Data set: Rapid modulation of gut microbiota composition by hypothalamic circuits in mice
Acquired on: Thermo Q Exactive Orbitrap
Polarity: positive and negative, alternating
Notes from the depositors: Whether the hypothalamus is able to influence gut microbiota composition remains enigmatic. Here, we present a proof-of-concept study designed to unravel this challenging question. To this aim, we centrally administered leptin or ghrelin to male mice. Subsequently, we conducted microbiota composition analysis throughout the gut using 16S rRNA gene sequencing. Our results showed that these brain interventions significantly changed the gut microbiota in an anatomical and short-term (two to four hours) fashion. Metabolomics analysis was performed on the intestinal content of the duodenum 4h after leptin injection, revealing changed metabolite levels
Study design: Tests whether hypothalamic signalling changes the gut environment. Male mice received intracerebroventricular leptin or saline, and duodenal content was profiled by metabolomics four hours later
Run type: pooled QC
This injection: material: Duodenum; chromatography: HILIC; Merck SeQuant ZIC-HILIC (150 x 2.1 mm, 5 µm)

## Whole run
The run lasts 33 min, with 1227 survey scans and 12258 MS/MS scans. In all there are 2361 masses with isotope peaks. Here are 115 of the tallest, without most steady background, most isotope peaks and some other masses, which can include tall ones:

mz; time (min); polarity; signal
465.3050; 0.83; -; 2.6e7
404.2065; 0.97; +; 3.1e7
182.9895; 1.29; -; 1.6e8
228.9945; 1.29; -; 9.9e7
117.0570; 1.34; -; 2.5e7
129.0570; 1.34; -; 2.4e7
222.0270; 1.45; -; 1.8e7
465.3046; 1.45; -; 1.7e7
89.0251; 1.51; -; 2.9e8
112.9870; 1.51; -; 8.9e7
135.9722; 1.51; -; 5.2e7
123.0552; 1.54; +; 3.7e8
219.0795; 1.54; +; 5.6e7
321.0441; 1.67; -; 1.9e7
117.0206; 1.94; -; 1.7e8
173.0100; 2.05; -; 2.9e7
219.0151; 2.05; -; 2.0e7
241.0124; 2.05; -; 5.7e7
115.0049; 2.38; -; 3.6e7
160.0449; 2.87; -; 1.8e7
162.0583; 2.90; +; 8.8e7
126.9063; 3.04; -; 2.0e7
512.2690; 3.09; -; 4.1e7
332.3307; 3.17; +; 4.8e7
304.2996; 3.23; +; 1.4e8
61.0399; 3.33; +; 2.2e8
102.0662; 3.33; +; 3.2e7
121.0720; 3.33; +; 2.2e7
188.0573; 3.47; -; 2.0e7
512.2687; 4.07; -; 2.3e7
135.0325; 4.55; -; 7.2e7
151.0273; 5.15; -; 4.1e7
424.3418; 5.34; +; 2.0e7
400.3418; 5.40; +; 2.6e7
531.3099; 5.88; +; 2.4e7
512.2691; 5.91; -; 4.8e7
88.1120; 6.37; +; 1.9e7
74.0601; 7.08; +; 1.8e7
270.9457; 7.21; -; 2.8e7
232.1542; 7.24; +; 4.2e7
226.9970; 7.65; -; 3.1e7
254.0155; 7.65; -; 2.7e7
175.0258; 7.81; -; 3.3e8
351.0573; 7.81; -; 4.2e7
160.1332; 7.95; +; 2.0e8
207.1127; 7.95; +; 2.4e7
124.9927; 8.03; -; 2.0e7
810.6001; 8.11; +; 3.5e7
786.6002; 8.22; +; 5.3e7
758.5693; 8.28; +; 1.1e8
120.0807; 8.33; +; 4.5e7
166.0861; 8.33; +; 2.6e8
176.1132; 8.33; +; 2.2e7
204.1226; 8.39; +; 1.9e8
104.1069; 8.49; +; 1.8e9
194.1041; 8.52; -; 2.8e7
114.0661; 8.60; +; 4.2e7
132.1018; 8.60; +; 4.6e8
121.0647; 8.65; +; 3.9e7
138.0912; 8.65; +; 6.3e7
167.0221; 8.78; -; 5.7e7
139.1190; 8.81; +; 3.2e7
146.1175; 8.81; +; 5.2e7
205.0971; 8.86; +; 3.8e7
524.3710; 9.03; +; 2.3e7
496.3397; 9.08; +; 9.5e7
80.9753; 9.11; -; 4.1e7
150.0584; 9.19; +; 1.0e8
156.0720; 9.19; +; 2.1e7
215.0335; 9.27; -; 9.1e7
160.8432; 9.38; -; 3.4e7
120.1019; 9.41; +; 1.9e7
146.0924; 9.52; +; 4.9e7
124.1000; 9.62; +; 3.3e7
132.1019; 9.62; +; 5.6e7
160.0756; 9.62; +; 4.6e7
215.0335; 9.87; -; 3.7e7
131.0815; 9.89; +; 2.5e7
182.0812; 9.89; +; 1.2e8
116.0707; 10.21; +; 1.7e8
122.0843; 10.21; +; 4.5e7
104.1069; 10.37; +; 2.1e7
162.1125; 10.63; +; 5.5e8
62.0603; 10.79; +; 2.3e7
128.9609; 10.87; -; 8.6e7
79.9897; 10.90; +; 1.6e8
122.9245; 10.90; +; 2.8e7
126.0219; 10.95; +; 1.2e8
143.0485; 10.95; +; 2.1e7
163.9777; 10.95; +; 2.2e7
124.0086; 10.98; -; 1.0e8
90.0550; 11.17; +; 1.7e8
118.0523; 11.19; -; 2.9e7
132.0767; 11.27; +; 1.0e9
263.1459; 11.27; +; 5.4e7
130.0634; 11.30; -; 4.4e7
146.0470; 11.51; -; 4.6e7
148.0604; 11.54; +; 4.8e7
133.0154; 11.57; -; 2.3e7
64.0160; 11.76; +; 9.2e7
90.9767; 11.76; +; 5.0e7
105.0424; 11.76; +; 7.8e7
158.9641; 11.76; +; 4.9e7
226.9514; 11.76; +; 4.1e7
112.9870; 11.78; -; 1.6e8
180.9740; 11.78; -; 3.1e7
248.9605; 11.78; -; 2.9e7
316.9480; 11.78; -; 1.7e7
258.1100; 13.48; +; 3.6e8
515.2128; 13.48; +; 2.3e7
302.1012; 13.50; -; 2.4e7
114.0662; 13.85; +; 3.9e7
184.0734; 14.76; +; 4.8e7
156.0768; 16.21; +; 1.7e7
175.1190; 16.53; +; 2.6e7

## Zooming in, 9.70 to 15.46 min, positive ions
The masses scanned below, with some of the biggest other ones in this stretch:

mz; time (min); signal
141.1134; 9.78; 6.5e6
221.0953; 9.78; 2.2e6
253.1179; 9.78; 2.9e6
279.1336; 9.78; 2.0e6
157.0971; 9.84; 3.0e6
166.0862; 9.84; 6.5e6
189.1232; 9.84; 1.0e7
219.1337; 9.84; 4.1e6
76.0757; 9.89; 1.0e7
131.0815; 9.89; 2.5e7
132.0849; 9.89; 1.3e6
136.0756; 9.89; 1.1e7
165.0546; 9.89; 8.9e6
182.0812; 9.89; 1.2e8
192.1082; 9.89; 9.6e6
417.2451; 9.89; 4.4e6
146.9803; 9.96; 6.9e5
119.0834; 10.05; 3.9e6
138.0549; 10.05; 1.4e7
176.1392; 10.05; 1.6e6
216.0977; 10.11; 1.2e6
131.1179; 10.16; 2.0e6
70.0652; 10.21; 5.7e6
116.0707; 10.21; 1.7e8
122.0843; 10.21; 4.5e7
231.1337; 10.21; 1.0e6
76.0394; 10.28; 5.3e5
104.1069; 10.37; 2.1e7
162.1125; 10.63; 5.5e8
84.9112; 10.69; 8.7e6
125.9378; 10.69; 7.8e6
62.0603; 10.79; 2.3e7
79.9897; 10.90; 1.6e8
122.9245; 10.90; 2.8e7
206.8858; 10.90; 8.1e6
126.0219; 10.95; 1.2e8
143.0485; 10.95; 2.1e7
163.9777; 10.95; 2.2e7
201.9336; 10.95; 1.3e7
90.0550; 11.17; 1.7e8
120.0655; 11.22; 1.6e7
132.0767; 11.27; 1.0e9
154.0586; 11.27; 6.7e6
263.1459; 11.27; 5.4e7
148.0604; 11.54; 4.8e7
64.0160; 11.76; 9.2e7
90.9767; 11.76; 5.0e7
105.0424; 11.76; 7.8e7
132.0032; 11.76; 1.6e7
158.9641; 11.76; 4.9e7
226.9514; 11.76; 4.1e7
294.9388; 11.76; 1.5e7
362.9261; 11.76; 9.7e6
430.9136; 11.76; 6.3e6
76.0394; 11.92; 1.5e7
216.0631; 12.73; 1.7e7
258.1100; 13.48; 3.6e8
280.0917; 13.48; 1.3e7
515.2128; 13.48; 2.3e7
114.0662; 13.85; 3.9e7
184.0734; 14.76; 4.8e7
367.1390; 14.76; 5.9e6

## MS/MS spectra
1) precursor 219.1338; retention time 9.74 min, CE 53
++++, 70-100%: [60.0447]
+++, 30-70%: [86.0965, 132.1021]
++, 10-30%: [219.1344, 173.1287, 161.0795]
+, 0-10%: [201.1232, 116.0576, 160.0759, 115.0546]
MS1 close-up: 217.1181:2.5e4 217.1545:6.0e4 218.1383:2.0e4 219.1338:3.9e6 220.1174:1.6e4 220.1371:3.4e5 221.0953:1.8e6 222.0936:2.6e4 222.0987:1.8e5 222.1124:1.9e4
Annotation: [M+H]+ of Serylleucine (C9H18N2O4); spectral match. CC(C)CC(NC(=O)C(N)CO)C(=O)O Regioisomers cannot be ruled out by MS2.
Peak assignments:
  219.1344 C9H19N2O4+ (precursor)
  201.1232 C9H17N2O3+ loss of H2O
  173.1287 C8H17N2O2+ loss of CH2O2
  132.1021 C6H14NO2+ loss of C3H5NO2
  86.0965 C5H12N+ loss of C4H7NO4
  60.0447 C2H6NO+ loss of C7H13NO3

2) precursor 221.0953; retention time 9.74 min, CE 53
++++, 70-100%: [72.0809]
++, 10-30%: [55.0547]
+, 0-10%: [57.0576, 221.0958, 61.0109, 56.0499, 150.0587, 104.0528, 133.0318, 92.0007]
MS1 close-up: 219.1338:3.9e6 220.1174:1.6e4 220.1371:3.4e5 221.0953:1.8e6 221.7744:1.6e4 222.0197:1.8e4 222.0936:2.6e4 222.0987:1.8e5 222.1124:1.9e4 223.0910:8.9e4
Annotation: The ion is C8H17N2O3S+.
Peak assignments:
  221.0958 C8H17N2O3S+ (precursor)
  72.0809 C4H10N+ loss of C4H7NO3S
  61.0109 C2H5S+ loss of C6H12N2O3
  55.0547 C4H7+ loss of C4H10N2O3S

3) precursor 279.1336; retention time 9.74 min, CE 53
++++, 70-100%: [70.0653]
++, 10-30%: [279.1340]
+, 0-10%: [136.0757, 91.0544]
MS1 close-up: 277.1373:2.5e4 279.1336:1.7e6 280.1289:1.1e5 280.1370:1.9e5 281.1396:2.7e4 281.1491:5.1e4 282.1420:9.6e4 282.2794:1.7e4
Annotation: C14H19N2O4+; most likely C14H18N2O4 as [M+H]+. No structure assigned. Likely class: Carboxylic acids and derivatives.
Structure candidates for C14H18N2O4 [M+H]+, most likely first:
  prolyltyrosine, O=C(O)C(Cc1ccc(O)cc1)NC(=O)C1CCCN1: 0.46
  none of these: 0.54
Peak assignments:
  279.1340 C14H19N2O4+ (precursor)
  70.0653 C4H8N+

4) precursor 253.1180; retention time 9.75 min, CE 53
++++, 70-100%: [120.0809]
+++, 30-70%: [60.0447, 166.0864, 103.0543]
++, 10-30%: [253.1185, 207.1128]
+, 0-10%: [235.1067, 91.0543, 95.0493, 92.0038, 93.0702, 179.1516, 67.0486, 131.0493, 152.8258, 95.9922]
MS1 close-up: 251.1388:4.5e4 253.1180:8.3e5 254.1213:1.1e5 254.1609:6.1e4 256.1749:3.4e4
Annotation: Formula C12H16N2O4, ion [M+H]+. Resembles Ser-phe (NC(CO)C(=O)NC(Cc1ccccc1)C(=O)O) but not peak for peak; possibly an isomer.
Peak assignments:
  253.1185 C12H17N2O4+ (precursor)
  207.1128 C11H15N2O2+ loss of CH2O2
  166.0864 C9H12NO2+ loss of C3H5NO2
  131.0493 C9H7O+ loss of C3H10N2O3
  120.0809 C8H10N+ loss of C4H7NO4
  60.0447 C2H6NO+ loss of C10H11NO3

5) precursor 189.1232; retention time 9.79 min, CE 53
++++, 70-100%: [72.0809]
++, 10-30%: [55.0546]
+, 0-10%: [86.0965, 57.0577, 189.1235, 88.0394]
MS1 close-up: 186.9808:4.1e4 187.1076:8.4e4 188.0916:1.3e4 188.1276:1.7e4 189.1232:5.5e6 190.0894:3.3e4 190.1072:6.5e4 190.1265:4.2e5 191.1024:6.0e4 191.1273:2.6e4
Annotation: C8H17N2O3+; most likely C8H16N2O3 as [M+H]+. No structure assigned.
Structure candidates for C8H16N2O3 [M+H]+, most likely first:
  Val-L-Ala, CC(NC(=O)C(N)C(C)C)C(=O)O: 0.30
  none of these: 0.70
Peak assignments:
  189.1235 C8H17N2O3+ (precursor)
  86.0965 C5H12N+ loss of C3H5NO3
  72.0809 C4H10N+ loss of C4H7NO3
  55.0546 C4H7+ loss of C4H10N2O3

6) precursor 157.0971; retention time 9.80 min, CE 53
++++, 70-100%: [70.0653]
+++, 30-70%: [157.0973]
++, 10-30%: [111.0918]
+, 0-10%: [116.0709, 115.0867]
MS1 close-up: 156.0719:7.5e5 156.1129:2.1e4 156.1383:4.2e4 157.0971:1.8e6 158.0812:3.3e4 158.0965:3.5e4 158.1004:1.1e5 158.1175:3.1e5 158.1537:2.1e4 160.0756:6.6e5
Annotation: C7H13N2O2+; most likely C7H12N2O2 as [M+H]+. No structure assigned.
Structure candidates for C7H12N2O2 [M+H]+, most likely first:
  4-Homoectoine, CC1=NCCCC(C(=O)O)N1: 0.18
  none of these: 0.82
Peak assignments:
  157.0973 C7H13N2O2+ (precursor)
  116.0709 C5H10NO2+ loss of C2H3N
  115.0867 C5H11N2O+ loss of C2H2O
  111.0918 C6H11N2+ loss of CH2O2
  70.0653 C4H8N+ loss of C3H5NO2

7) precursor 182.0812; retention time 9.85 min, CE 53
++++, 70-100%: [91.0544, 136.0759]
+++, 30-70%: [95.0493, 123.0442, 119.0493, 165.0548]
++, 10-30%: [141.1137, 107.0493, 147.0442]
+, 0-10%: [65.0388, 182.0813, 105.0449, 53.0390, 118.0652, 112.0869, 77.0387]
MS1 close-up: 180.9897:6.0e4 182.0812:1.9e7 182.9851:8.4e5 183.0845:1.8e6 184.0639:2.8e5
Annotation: Neutral formula C9H11NO3 ([M+H]+); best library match Tyrosine, SMILES NC(Cc1ccc(O)cc1)C(=O)O.
Peak assignments:
  182.0813 C9H12NO3+ (precursor)
  165.0548 C9H9O3+ loss of NH3
  147.0442 C9H7O2+ loss of H2O + NH3
  136.0759 C8H10NO+ tyrosine immonium
  123.0442 C7H7O2+ loss of C2H5NO
  119.0493 C8H7O+ loss of CH5NO2
  118.0652 C8H8N+ loss of CH2O2 + H2O
  107.0493 C7H7O+ hydroxybenzyl
  95.0493 C6H7O+ loss of C3H5NO2
  91.0544 C7H7+ benzyl/tropylium
  77.0387 C6H5+ phenyl
  65.0388 C5H5+ loss of C4H7NO3

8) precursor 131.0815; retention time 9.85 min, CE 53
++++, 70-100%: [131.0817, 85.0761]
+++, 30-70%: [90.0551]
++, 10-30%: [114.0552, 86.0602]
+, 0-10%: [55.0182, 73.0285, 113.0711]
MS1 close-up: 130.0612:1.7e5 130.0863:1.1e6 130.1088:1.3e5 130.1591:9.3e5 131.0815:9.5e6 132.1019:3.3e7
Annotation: The ion is C5H11N2O2+.
Peak assignments:
  131.0817 C5H11N2O2+ (precursor)
  114.0552 C5H8NO2+ loss of NH3
  113.0711 C5H9N2O+ loss of H2O
  90.0551 C3H8NO2+ loss of C2H3N
  86.0602 C4H8NO+ loss of CH3NO
  85.0761 C4H9N2+ loss of CH2O2
  73.0285 C3H5O2+ loss of C2H6N2
  55.0182 C3H3O+ loss of C2H8N2O

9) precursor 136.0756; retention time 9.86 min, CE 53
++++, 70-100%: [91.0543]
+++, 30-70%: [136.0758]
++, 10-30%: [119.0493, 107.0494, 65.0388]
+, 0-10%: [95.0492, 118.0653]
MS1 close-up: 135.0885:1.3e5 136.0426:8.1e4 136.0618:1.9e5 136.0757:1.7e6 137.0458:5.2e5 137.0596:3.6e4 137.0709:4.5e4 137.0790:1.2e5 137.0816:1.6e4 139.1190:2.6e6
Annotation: Comes out with scan 7, which has this ion among its fragments, so it may be a piece broken off in the ion source. From this scan alone: The ion is C8H10NO+. Likely class: Phenols. May be an in-source fragment.
Peak assignments:
  136.0758 C8H10NO+ (precursor)
  119.0493 C8H7O+ loss of NH3
  107.0494 C7H7O+ loss of CH3N
  91.0543 C7H7+ loss of CH3NO
  65.0388 C5H5+ loss of C3H5NO

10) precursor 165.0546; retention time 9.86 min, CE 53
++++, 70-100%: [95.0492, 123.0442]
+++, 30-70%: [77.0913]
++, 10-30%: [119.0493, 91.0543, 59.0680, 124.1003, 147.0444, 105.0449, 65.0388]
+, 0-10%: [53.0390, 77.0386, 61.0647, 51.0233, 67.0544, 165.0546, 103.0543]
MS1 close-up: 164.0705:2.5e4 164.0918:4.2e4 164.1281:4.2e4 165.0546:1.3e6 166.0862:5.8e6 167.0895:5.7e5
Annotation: Elutes with scan 7, and the two masses fit one molecule, C9H11NO3, as [M+H]+ there and [M+H-NH3]+ here. That would make the ion C9H9O3+.
Peak assignments:
  165.0546 C9H9O3+ (precursor)
  147.0444 C9H7O2+ loss of H2O
  123.0442 C7H7O2+ loss of C2H2O
  119.0493 C8H7O+ loss of CH2O2
  95.0492 C6H7O+ loss of C3H2O2
  91.0543 C7H7+ loss of C2H2O3
  77.0386 C6H5+ loss of C3H4O3
  65.0388 C5H5+ loss of C4H4O3
  53.0390 C4H5+ loss of C5H4O3
  51.0233 C4H3+ loss of C5H6O3

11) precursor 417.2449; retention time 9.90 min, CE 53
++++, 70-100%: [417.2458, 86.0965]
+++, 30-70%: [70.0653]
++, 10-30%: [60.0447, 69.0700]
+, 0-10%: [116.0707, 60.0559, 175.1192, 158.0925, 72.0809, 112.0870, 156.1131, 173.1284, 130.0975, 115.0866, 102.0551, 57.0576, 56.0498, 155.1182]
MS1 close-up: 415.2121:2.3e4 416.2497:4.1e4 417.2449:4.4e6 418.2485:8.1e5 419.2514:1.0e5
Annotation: C17H33N6O6+; most likely C17H32N6O6 as [M+H]+. No structure assigned.
Peak assignments:
  417.2458 C17H33N6O6+ (precursor)
  175.1192 C6H15N4O2+
  158.0925 C6H12N3O2+
  116.0707 C5H10NO2+
  86.0965 C5H12N+
  72.0809 C4H10N+
  70.0653 C4H8N+
  69.0700 C5H9+
  60.0447 C2H6NO+

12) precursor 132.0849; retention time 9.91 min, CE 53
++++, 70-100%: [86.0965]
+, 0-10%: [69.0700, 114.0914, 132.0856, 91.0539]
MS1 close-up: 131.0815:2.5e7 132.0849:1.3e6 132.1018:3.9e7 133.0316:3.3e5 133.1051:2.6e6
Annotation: Best ion formula, uncertain: C5H11N2O2+. What was isolated is the M+1 isotope of that ion. The spectrum may be mixed.

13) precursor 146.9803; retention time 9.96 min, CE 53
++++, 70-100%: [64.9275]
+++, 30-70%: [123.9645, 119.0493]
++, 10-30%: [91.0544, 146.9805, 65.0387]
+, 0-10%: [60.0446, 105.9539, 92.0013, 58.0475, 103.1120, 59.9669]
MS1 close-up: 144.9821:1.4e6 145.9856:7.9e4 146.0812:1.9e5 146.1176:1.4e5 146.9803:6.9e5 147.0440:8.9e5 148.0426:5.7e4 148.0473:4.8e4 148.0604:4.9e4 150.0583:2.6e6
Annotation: Reads as inorganic or metal-containing ion. This scan alone may not settle the call. The spectrum may be mixed.

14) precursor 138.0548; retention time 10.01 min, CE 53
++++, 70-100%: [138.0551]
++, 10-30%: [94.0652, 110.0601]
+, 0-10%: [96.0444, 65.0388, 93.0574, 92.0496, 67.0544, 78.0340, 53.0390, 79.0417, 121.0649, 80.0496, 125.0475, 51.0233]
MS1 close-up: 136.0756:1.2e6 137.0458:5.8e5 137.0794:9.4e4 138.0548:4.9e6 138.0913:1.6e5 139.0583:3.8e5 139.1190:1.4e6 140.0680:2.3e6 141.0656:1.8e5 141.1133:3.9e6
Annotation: The ion is C7H8NO2+. Likely class: Pyridines and derivatives.
Peak assignments:
  138.0551 C7H8NO2+ (precursor)
  110.0601 C6H8NO+ loss of CO
  96.0444 C5H6NO+ loss of C2H2O
  94.0652 C6H8N+ loss of CO2
  93.0574 C6H7N+•
  92.0496 C6H6N+ loss of CH2O2
  78.0340 C5H4N+ loss of C2H4O2
  67.0544 C5H7+ loss of C2HNO2
  65.0388 C5H5+ loss of C2H3NO2
  53.0390 C4H5+ loss of C3H3NO2

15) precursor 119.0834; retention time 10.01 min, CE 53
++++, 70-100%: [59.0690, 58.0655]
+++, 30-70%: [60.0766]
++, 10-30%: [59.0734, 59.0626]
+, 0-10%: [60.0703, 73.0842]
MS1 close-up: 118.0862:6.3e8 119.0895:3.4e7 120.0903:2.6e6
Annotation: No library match. No confident formula. Small ions: 58.0655 C3H8N+. The spectrum may be mixed.

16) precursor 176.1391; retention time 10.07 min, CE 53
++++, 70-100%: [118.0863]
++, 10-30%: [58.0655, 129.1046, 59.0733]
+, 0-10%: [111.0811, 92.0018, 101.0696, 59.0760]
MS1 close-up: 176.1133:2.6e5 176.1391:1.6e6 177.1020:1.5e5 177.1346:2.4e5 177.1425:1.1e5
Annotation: Best ion formula, uncertain: C7H18N3O2+.
Peak assignments:
  118.0863 C5H12NO2+ loss of C2H6N2
  58.0655 C3H8N+ loss of C4H10N2O2

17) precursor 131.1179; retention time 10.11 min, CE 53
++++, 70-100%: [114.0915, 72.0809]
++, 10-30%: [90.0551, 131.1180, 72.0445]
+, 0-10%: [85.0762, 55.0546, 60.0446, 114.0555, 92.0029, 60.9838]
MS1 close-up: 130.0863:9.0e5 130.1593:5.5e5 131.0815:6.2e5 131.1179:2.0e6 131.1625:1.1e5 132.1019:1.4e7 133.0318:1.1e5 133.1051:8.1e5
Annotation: N-acetylputrescine, C6H14N2O, [M+H]+, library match (level 2). SMILES C(N)CCCNC(C)=O.
Peak assignments:
  131.1180 C6H15N2O+ (precursor)
  114.0915 C6H12NO+ loss of NH3
  72.0809 C4H10N+ loss of C2H5NO
  72.0445 C3H6NO+ loss of C3H9N
  60.0446 C2H6NO+ loss of C4H9N
  55.0546 C4H7+ loss of C2H8N2O

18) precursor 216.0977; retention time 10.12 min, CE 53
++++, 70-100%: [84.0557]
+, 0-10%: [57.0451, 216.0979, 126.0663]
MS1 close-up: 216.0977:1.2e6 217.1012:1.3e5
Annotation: C8H14N3O4+; most likely C8H13N3O4 as [M+H]+. No structure assigned.
Structure candidates for C8H13N3O4 [M+H]+, most likely first:
  5-aminoimidazole ribonucleoside, Nc1cncn1C1OC(CO)C(O)C1O: 0.10
  2-(hydroxymethyl)-5-(1H-1,2,4-triazin-2-yl)oxolane-3,4-diol, OCC1OC(N2C=NC=CN2)C(O)C1O: 0.09
  Nc1cn(C2OC(CO)C(O)C2O)cn1 (in silico): 0.04
  none of these: 0.77
Peak assignments:
  216.0979 C8H14N3O4+ (precursor)
  84.0557 C3H6N3+ loss of C5H8O4
  57.0451 C2H5N2+ loss of C6H9NO4

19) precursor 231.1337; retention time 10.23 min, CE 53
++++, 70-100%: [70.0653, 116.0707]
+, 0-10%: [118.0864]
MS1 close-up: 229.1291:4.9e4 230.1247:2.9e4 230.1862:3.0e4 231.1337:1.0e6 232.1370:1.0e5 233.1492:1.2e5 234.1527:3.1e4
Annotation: The ion is C10H19N2O4+. Likely class: Carboxylic acids and derivatives.
Peak assignments:
  118.0864 C5H12NO2+ loss of C5H7NO2
  116.0707 C5H10NO2+ loss of C5H9NO2
  70.0653 C4H8N+ loss of C6H11NO4

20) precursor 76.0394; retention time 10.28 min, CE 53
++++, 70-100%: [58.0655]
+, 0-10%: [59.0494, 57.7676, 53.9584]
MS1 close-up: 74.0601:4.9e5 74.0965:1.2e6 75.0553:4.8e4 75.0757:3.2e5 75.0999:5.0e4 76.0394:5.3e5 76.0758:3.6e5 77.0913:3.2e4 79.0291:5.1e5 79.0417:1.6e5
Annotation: Best ion formula, uncertain: C2H6NO2+. Much of the strong signal is not assigned to this ion.

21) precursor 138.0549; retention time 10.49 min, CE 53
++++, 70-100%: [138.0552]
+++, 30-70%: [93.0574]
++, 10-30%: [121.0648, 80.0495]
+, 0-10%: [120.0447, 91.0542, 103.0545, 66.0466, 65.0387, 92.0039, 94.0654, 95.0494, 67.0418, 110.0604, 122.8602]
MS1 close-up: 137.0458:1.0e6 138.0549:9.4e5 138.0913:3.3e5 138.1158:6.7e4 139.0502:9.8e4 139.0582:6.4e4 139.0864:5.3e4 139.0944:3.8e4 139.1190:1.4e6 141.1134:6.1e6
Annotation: The ion is C7H8NO2+.
Peak assignments:
  138.0552 C7H8NO2+ (precursor)
  120.0447 C7H6NO+ loss of H2O
  110.0604 C6H8NO+ loss of CO
  95.0494 C6H7O+ loss of HNCO
  94.0654 C6H8N+ loss of CO2
  93.0574 C6H7N+•
  80.0495 C5H6N+ loss of C2H2O2
  65.0387 C5H5+ loss of C2H3NO2

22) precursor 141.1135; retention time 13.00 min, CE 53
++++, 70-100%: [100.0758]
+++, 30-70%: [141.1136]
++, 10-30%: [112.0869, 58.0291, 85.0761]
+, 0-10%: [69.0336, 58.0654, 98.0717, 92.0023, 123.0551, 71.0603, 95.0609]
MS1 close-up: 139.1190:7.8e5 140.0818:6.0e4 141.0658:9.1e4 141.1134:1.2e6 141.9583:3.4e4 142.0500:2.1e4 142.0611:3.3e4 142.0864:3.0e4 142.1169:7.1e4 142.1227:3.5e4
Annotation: The ion is C6H13N4+.

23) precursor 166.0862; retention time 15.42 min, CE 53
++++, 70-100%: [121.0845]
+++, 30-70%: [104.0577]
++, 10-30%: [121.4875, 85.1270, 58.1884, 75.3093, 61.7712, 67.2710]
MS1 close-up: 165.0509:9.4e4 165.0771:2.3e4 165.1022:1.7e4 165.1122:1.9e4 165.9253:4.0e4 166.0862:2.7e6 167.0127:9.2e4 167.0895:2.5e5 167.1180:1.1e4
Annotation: Best ion formula, uncertain: C9H12NO2+. Much of the strong signal is not assigned to this ion.

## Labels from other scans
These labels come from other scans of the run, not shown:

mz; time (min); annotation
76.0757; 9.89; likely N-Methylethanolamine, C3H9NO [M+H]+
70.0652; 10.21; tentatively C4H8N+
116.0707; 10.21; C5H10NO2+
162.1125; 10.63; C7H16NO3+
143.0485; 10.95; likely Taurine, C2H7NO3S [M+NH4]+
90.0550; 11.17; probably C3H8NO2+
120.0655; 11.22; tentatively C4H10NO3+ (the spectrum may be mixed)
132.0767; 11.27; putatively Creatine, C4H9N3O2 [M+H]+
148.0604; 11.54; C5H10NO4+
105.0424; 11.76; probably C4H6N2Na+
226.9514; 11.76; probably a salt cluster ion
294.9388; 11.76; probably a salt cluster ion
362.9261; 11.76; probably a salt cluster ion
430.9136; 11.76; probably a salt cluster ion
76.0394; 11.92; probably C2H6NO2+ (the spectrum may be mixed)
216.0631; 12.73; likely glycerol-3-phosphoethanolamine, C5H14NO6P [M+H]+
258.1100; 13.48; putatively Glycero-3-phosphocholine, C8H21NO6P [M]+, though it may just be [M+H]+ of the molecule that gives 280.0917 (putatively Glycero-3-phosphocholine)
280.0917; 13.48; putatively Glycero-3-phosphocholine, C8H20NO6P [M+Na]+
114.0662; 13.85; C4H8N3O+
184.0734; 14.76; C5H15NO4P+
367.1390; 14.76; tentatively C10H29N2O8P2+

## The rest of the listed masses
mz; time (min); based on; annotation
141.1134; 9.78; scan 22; probably C6H13N4+
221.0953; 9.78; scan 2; C8H17N2O3S+
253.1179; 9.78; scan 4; tentatively Ser-phe or an isomer, C12H16N2O4 [M+H]+
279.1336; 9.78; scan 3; probably C14H18N2O4 [M+H]+
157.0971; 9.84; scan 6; probably C7H12N2O2 [M+H]+
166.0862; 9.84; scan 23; tentatively C9H12NO2+ (the spectrum may be mixed)
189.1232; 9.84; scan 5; probably C8H16N2O3 [M+H]+
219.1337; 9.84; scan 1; putatively Serylleucine or an isomer, C9H18N2O4 [M+H]+
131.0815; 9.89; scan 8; C5H11N2O2+
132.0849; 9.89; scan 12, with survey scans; probably an isotope peak of 131.0815
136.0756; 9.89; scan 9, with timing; C8H10NO+, probably an in-source fragment of the molecule that gives 182.0812 (putatively Tyrosine)
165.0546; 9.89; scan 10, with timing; probably [M+H-NH3]+ of the molecule that gives 182.0812 (putatively Tyrosine)
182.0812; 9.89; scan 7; putatively Tyrosine, C9H11NO3 [M+H]+
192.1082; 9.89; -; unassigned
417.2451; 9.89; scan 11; probably C17H32N6O6 [M+H]+
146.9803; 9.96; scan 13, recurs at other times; probably an inorganic or metal-containing ion (perhaps background, or a peak's tail)
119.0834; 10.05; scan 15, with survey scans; probably an isotope peak of 118.0862
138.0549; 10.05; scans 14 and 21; C7H8NO2+
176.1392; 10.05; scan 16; tentatively C7H18N3O2+
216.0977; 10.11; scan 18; probably C8H13N3O4 [M+H]+
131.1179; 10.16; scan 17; putatively N-acetylputrescine, C6H14N2O [M+H]+
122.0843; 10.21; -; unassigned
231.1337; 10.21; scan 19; C10H19N2O4+
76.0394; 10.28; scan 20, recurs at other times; tentatively C2H6NO2+ (the spectrum may be mixed) (perhaps background, or a peak's tail)
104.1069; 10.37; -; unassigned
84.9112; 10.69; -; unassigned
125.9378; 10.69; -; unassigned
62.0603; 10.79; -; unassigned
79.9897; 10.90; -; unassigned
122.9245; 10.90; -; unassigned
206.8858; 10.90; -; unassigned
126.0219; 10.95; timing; probably [M+H]+ of the molecule that gives 143.0485 (likely Taurine)
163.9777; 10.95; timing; probably [M+K]+ of the molecule that gives 143.0485 (likely Taurine)
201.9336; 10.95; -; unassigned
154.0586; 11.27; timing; probably [M+Na]+ of the molecule that gives 132.0767 (putatively Creatine)
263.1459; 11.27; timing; probably [2M+H]+ of the molecule that gives 132.0767 (putatively Creatine)
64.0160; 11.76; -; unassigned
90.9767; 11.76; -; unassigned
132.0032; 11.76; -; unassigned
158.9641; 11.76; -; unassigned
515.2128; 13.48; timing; probably [2M+H]+ of the molecule that gives 280.0917 (putatively Glycero-3-phosphocholine)

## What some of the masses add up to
- At 9.89 min, 3 masses probably come from one molecule, putatively Tyrosine (C9H11NO3): 182.0812 [M+H]+, 165.0546 [M+H-NH3]+ and 136.0756 fragment.
- At 10.95 min, 3 masses probably come from one molecule, likely Taurine (C2H7NO3S): 143.0485 [M+NH4]+, 126.0219 [M+H]+ and 163.9777 [M+K]+.
- At 11.27 min, 3 masses probably come from one molecule, putatively Creatine (C4H9N3O2): 132.0767 [M+H]+, 154.0586 [M+Na]+ and 263.1459 [2M+H]+.
- At 13.48 min, 2 masses probably come from one molecule, putatively Glycero-3-phosphocholine (C8H20NO6P): 280.0917 [M+Na]+ and 515.2128 [2M+H]+.